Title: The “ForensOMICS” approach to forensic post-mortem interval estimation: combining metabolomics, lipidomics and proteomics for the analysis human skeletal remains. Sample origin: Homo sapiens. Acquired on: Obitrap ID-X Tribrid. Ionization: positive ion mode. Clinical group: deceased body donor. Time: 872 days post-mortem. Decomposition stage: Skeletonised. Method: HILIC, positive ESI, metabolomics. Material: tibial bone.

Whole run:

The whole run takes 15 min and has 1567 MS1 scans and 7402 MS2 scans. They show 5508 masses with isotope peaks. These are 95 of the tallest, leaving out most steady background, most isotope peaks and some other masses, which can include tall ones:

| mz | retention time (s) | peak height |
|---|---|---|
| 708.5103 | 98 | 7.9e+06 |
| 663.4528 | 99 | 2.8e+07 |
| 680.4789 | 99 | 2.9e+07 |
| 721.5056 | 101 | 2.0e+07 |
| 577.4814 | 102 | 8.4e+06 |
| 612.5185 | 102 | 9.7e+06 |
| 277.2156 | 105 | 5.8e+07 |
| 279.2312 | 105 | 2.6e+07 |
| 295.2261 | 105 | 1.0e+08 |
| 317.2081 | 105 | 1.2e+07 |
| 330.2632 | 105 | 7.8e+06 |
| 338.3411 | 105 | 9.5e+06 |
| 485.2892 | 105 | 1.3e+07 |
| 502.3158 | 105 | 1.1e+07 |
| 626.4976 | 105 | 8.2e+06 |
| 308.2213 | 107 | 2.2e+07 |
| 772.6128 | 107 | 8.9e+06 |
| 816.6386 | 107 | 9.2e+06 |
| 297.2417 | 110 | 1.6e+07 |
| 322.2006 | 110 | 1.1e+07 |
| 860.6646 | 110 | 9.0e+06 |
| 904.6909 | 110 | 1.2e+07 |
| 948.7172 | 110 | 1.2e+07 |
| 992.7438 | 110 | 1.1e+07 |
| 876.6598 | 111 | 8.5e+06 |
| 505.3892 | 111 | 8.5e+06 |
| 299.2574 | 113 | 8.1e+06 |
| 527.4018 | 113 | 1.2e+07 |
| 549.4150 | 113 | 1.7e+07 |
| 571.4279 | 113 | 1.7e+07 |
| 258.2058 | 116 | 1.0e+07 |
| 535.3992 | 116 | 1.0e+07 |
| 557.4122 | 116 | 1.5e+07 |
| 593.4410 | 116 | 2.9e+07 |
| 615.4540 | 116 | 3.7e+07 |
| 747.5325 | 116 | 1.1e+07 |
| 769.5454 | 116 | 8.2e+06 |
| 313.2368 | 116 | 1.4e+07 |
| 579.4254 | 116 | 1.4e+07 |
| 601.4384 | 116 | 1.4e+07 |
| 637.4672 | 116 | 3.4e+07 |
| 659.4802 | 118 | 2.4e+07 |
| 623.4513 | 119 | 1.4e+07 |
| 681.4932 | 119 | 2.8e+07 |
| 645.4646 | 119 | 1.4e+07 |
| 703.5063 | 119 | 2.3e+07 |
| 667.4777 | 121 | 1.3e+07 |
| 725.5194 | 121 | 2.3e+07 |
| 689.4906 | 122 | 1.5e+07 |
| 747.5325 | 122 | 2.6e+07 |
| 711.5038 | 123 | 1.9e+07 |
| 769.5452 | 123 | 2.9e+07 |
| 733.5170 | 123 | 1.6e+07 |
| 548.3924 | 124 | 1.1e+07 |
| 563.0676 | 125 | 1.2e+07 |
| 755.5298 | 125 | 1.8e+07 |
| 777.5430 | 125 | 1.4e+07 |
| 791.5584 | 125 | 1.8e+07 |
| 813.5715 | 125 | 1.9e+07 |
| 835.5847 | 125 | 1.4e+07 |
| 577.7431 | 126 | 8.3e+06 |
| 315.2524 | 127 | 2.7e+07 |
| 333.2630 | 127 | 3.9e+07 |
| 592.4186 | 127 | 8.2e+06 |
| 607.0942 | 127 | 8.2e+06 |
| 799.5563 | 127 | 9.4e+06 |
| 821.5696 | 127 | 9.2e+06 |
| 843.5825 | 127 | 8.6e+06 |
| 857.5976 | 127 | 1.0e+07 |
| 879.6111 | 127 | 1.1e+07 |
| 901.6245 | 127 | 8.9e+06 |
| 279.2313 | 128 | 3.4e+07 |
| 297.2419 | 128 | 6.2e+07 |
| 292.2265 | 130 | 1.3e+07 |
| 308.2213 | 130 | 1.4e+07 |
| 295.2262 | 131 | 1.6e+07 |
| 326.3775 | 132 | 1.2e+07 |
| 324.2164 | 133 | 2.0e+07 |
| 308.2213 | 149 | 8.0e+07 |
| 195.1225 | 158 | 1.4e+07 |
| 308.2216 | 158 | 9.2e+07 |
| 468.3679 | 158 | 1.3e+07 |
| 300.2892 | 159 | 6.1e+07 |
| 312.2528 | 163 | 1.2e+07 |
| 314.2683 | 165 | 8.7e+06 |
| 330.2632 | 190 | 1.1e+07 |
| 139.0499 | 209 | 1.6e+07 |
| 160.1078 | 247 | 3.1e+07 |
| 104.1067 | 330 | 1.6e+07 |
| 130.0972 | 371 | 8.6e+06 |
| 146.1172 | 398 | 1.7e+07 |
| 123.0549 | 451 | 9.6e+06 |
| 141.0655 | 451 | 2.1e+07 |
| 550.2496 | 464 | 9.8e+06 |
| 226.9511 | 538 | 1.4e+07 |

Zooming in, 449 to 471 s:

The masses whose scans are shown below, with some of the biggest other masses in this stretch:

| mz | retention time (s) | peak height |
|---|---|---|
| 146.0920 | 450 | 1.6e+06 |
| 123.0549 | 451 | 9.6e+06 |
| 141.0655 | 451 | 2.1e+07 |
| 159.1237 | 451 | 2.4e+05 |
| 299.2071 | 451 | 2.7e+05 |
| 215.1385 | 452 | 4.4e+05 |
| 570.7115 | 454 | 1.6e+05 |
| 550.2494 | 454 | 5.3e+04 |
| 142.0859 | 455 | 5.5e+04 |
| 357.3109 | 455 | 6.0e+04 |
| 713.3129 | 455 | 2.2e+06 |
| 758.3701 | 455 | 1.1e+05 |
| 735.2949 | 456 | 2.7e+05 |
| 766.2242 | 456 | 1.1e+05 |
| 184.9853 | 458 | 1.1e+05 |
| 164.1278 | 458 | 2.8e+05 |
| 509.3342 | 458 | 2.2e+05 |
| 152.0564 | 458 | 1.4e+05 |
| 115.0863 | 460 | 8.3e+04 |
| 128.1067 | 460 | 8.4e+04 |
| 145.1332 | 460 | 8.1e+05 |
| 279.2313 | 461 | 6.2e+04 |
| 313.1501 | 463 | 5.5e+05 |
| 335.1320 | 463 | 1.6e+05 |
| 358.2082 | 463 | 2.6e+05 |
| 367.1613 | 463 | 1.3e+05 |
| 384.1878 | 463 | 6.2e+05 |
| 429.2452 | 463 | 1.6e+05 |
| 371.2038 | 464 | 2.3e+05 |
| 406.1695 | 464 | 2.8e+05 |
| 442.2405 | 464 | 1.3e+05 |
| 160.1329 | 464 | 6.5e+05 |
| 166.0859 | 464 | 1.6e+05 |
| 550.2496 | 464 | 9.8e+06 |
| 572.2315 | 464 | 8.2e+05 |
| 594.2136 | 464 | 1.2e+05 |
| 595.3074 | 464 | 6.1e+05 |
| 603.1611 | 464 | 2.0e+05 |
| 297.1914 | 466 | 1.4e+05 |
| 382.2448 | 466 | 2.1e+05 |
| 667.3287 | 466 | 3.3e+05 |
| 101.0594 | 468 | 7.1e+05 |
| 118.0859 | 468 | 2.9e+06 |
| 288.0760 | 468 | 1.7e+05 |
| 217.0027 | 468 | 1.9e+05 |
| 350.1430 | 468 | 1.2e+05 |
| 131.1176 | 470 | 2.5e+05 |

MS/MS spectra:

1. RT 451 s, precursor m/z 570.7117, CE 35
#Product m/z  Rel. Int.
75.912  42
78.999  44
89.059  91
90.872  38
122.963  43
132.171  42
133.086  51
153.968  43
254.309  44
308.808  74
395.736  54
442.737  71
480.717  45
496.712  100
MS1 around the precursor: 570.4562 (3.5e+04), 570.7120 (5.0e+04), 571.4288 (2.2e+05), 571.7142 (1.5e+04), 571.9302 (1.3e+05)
Reads as inorganic or metal-containing ion. (p = 0.65)

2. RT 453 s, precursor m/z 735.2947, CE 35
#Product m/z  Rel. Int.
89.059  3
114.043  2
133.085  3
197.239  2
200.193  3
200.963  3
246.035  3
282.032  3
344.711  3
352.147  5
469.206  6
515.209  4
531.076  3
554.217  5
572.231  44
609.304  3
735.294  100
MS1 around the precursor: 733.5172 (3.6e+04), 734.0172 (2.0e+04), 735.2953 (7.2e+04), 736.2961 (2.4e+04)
Tentative composition C34H44N6NaO11+. (p = 0.66).
Peaks:
  735.294: C34H44N6NaO11+ precursor
  572.231: C25H35N5NaO9+
  352.147: C14H23N3NaO6+
  246.035: C7H8N3O7+
  200.963: C4H2NaO8+
  133.085: C6H13O3+
  89.059: C4H9O2+

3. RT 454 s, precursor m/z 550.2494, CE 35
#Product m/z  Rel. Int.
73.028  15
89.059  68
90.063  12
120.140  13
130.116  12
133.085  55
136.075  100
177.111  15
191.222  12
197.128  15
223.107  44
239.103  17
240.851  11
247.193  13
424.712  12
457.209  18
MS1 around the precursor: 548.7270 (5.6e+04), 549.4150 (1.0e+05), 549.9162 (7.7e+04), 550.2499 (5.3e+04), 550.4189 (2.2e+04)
Likely formula C25H35N5O9 ([M+H]+, ion C25H36N5O9+). (p = 0.87) The spectrum may be mixed.
Peaks:
  247.193: C16H25NO+•
  239.103: C11H15N2O4+
  223.107: C11H15N2O3+
  197.128: C10H17N2O2+
  177.111: C8H17O4+
  136.075: C8H10NO+
  133.085: C6H13O3+
  89.059: C4H9O2+
  73.028: C3H5O2+

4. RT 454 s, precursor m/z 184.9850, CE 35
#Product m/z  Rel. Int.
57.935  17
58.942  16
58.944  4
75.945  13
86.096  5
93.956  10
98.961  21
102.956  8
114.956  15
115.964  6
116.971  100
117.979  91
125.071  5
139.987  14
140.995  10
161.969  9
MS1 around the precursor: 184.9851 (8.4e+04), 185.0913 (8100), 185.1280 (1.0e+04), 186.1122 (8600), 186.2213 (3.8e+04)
Reads as inorganic or metal-containing ion. (p = 0.80)

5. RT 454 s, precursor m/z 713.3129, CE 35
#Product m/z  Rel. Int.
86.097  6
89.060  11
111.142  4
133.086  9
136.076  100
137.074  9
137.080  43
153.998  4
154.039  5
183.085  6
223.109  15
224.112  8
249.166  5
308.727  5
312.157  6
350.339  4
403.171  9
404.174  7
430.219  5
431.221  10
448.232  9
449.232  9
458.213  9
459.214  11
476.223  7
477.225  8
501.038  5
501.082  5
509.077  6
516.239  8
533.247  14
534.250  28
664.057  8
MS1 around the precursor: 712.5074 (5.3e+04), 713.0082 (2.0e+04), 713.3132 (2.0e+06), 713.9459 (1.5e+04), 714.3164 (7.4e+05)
Unassigned.

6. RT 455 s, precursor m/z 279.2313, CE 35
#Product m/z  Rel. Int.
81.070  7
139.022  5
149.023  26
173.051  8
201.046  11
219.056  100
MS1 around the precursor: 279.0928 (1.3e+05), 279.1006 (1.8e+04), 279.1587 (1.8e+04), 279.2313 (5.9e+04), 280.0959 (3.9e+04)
Tentative composition C18H31O2+. This ion alone may not settle the call. Much of the strong signal is not assigned to this ion. The spectrum may be mixed.

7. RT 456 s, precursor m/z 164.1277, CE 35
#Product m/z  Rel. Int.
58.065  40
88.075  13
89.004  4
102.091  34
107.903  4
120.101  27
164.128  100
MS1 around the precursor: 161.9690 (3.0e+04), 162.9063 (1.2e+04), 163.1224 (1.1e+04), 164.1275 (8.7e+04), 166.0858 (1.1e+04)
Likely tris(2-hydroxyethyl)-methylazanium, C[N+](CCO)(CCO)CCO (C7H18NO3, [M]+). (p = 0.75). Likely class: Organonitrogen compounds.
Peaks:
  164.128: C7H18NO3+ precursor
  120.101: C5H14NO2+ (loss of C2H4O)
  102.091: C5H12NO+ (loss of C2H6O2)
  88.075: C4H10NO+ (loss of C3H8O2)
  58.065: C3H8N+
Possible structures for C7H18NO3 [M]+ (probability):
  tris(2-hydroxyethyl)-methylazanium, C[N+](CCO)(CCO)CCO: 0.75
  none of these: 0.25

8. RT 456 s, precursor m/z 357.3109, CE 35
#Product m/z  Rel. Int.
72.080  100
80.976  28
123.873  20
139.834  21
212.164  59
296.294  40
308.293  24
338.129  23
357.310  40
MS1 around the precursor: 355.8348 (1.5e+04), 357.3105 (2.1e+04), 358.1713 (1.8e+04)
Tentative composition C20H41N2O3+. (p = 0.51).
Peaks:
  357.310: C20H41N2O3+ precursor
  296.294: C19H38NO+ (loss of CH3NO2)
  212.164: C12H22NO2+
  72.080: C4H10N+

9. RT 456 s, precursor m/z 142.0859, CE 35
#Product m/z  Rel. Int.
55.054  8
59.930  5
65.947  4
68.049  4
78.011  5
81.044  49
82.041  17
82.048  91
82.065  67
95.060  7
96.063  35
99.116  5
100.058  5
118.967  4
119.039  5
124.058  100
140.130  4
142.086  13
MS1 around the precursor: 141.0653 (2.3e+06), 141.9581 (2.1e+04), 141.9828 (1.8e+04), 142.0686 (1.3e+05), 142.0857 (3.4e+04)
Tentative composition C7H12NO2+. Much of the strong signal is not assigned to this ion. The spectrum may be mixed.

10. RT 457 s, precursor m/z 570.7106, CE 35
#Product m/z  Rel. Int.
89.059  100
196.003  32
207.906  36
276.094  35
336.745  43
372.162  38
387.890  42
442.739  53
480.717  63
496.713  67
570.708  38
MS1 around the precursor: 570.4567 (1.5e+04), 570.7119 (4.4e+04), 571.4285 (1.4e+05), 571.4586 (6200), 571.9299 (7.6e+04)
Reads as inorganic or metal-containing ion. (p = 0.65)

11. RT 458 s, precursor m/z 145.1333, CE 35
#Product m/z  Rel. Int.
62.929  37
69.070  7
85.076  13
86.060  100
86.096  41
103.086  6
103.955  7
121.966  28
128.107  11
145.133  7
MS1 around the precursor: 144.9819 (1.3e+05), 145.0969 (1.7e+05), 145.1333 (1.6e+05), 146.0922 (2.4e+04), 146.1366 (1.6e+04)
Likely formula C7H16N2O ([M+H]+, ion C7H17N2O+). (p = 0.93).
Peaks:
  145.133: C7H17N2O+ precursor
  128.107: C7H14NO+ (loss of NH3)
  103.086: C4H11N2O+ (loss of C3H6)
  86.096: C5H12N+ (loss of C2H5NO)
  86.060: C4H8NO+ (loss of C3H9N)
  85.076: C4H9N2+ (loss of C3H8O)
  69.070: C5H9+ (loss of C2H8N2O)

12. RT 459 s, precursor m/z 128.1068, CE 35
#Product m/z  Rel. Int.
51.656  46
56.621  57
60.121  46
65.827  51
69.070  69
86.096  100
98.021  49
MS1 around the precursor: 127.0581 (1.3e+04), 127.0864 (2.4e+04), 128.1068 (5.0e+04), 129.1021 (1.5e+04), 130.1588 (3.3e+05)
Appears at about the same time as scan 11, and together they fit one molecule, C7H16N2O, as [M+H]+ there and [M+H-NH3]+ here. Going by this scan only: [M+H]+ of C7H13NO; best candidate, uncertain: 1-acetylpiperidine, CC(=O)N1CCCCC1. Much of the strong signal is not assigned to this ion.

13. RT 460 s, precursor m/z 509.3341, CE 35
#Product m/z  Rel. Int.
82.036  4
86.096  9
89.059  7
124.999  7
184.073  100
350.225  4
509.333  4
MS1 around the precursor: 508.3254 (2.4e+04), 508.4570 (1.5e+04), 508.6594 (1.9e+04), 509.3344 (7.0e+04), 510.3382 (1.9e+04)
Ion formula C24H50N2O7P+; adduct and structure open. (p = 0.95).
Peaks:
  509.333: C24H50N2O7P+ precursor
  184.073: C5H15NO4P+
  124.999: C2H6O4P+
  86.096: C5H12N+
Possible structures for C24H49N2O7P [M+H]+ (probability):
  CCCCCCCCCCCCCCCC(=O)NC(COP(=O)([O-])OCC[N+](C)(C)C)C(=O)O: 0.14
  none of these: 0.86

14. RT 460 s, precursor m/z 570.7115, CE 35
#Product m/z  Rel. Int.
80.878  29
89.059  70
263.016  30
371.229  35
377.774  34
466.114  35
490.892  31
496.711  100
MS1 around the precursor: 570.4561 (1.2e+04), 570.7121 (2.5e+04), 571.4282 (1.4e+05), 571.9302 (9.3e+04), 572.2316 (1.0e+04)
Reads as inorganic or metal-containing ion. A better scan would help confirm this. (p = 0.78)

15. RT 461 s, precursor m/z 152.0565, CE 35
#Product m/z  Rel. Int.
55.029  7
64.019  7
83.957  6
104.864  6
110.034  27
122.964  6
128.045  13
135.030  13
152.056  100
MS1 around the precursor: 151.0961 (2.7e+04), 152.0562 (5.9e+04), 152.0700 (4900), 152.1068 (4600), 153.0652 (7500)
Ion formula C5H6N5O+; adduct and structure open. (p = 1.00).
Peaks:
  152.056: C5H6N5O+ precursor
  135.030: C5H3N4O+ (loss of NH3)
  110.034: C4H4N3O+ (loss of CH2N2)
  55.029: C2H3N2+ (loss of C3H3N3O)

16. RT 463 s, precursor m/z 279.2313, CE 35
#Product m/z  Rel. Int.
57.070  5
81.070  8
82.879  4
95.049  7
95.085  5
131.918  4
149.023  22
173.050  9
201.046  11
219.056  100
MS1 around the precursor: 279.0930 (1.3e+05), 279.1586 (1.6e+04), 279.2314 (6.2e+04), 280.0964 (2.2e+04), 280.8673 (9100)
Tentative composition C18H31O2+. This ion alone may not settle the call. The spectrum may be mixed.

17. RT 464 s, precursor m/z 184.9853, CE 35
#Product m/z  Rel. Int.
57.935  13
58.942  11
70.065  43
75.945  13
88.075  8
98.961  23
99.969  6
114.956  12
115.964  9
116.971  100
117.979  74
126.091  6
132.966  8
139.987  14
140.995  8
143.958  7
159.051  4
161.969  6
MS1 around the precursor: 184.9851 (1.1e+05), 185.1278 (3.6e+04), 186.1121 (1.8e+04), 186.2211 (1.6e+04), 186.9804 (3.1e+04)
Reads as inorganic or metal-containing ion. (p = 0.80)

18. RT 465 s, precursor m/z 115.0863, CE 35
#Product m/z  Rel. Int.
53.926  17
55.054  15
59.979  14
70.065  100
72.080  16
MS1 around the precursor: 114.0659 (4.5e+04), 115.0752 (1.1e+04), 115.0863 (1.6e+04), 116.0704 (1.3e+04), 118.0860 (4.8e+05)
Likely formula C5H10N2O ([M+H]+, ion C5H11N2O+). (p = 0.73).
Peaks:
  72.080: C4H10N+ (loss of HNCO)
  70.065: C4H8N+ (loss of CH3NO)
  55.054: C4H7+ (loss of CH4N2O)
Possible structures (probability):
  3-aminopiperidin-2-one, NC1CCCNC1=O as [M+H]+: 0.32
  Ornithine, NCCCC(N)C(=O)O as [M+H-H2O]+: 0.18
  none of these: 0.50

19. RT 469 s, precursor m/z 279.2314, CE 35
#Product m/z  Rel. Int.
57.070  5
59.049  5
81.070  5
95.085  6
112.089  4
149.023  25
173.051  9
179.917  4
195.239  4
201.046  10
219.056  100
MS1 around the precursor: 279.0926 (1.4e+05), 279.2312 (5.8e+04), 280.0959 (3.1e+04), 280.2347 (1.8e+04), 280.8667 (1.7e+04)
Tentative composition C18H31O2+. This ion alone may not settle the call. The spectrum may be mixed.

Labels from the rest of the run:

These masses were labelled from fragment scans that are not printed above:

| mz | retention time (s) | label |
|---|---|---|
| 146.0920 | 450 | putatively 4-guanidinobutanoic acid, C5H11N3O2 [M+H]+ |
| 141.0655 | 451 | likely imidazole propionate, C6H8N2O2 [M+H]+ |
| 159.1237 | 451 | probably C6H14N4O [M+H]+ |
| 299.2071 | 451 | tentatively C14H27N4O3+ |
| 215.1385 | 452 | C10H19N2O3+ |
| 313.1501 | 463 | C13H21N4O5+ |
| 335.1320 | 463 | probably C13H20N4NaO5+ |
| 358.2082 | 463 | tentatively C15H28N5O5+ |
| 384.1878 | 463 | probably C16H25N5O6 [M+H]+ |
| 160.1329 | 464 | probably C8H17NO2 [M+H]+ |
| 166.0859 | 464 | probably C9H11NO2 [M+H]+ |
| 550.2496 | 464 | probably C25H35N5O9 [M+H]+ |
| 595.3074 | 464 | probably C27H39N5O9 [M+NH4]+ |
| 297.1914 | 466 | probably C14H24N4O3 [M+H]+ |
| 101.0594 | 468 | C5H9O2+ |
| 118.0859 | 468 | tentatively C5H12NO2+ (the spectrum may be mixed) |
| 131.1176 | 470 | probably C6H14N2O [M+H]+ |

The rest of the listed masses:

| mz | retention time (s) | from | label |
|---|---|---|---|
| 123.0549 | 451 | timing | probably [M+H-H2O]+ of the molecule that gives 141.0655 (likely imidazole propionate) |
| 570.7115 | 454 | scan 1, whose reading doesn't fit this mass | unassigned |
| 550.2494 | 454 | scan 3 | probably C25H35N5O9 [M+H]+ (the spectrum may be mixed) |
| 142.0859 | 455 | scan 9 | tentatively C7H12NO2+ (the spectrum may be mixed) |
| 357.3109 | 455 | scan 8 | tentatively C20H41N2O3+ |
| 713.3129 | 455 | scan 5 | unassigned |
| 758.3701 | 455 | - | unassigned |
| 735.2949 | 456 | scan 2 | tentatively C34H44N6NaO11+ |
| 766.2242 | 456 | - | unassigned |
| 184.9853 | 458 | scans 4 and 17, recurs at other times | probably an inorganic or metal-containing ion (perhaps background, or a peak's tail) |
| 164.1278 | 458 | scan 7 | likely tris(2-hydroxyethyl)-methylazanium, C7H18NO3 [M]+, usually a lab contaminant |
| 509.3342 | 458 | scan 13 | C24H50N2O7P+ |
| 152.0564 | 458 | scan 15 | C5H6N5O+ |
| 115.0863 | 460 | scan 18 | probably C5H10N2O [M+H]+ |
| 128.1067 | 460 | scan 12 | tentatively 1-acetylpiperidine, C7H13NO [M+H]+ (the spectrum may be mixed) |
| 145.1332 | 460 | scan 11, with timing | probably [M+NH4]+ of the molecule that gives 128.1067 (tentatively 1-acetylpiperidine) |
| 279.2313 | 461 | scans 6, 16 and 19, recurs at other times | tentatively C18H31O2+ (the spectrum may be mixed) (perhaps background, or a peak's tail) |
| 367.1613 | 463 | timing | probably [M+H-NH3]+ of the molecule that gives 384.1878 (C16H25N5O6) |
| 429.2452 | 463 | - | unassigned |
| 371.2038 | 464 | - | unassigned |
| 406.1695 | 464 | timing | probably [M+Na]+ of the molecule that gives 384.1878 (C16H25N5O6) |
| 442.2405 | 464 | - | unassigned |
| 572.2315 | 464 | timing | probably [M+Na]+ of the molecule that gives 550.2496 (C25H35N5O9) |
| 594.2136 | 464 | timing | probably [M+2Na-H]+ of the molecule that gives 550.2496 (C25H35N5O9) |
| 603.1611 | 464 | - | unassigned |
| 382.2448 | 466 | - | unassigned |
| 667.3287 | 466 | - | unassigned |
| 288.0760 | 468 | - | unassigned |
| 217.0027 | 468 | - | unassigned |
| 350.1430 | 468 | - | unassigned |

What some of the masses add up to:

- At 451 s, 2 masses probably come from one molecule, likely imidazole propionate (C6H8N2O2): 141.0655 [M+H]+ and 123.0549 [M+H-H2O]+.
- At 460 s, 2 masses probably come from one molecule, tentatively 1-acetylpiperidine (C7H13NO): 128.1067 [M+H]+ and 145.1332 [M+NH4]+.
- At 463 s, 3 masses probably come from one molecule, C16H25N5O6: 384.1878 [M+H]+, 406.1695 [M+Na]+ and 367.1613 [M+H-NH3]+.
- At 464 s, 3 masses probably come from one molecule, C25H35N5O9: 550.2496 [M+H]+, 572.2315 [M+Na]+ and 594.2136 [M+2Na-H]+.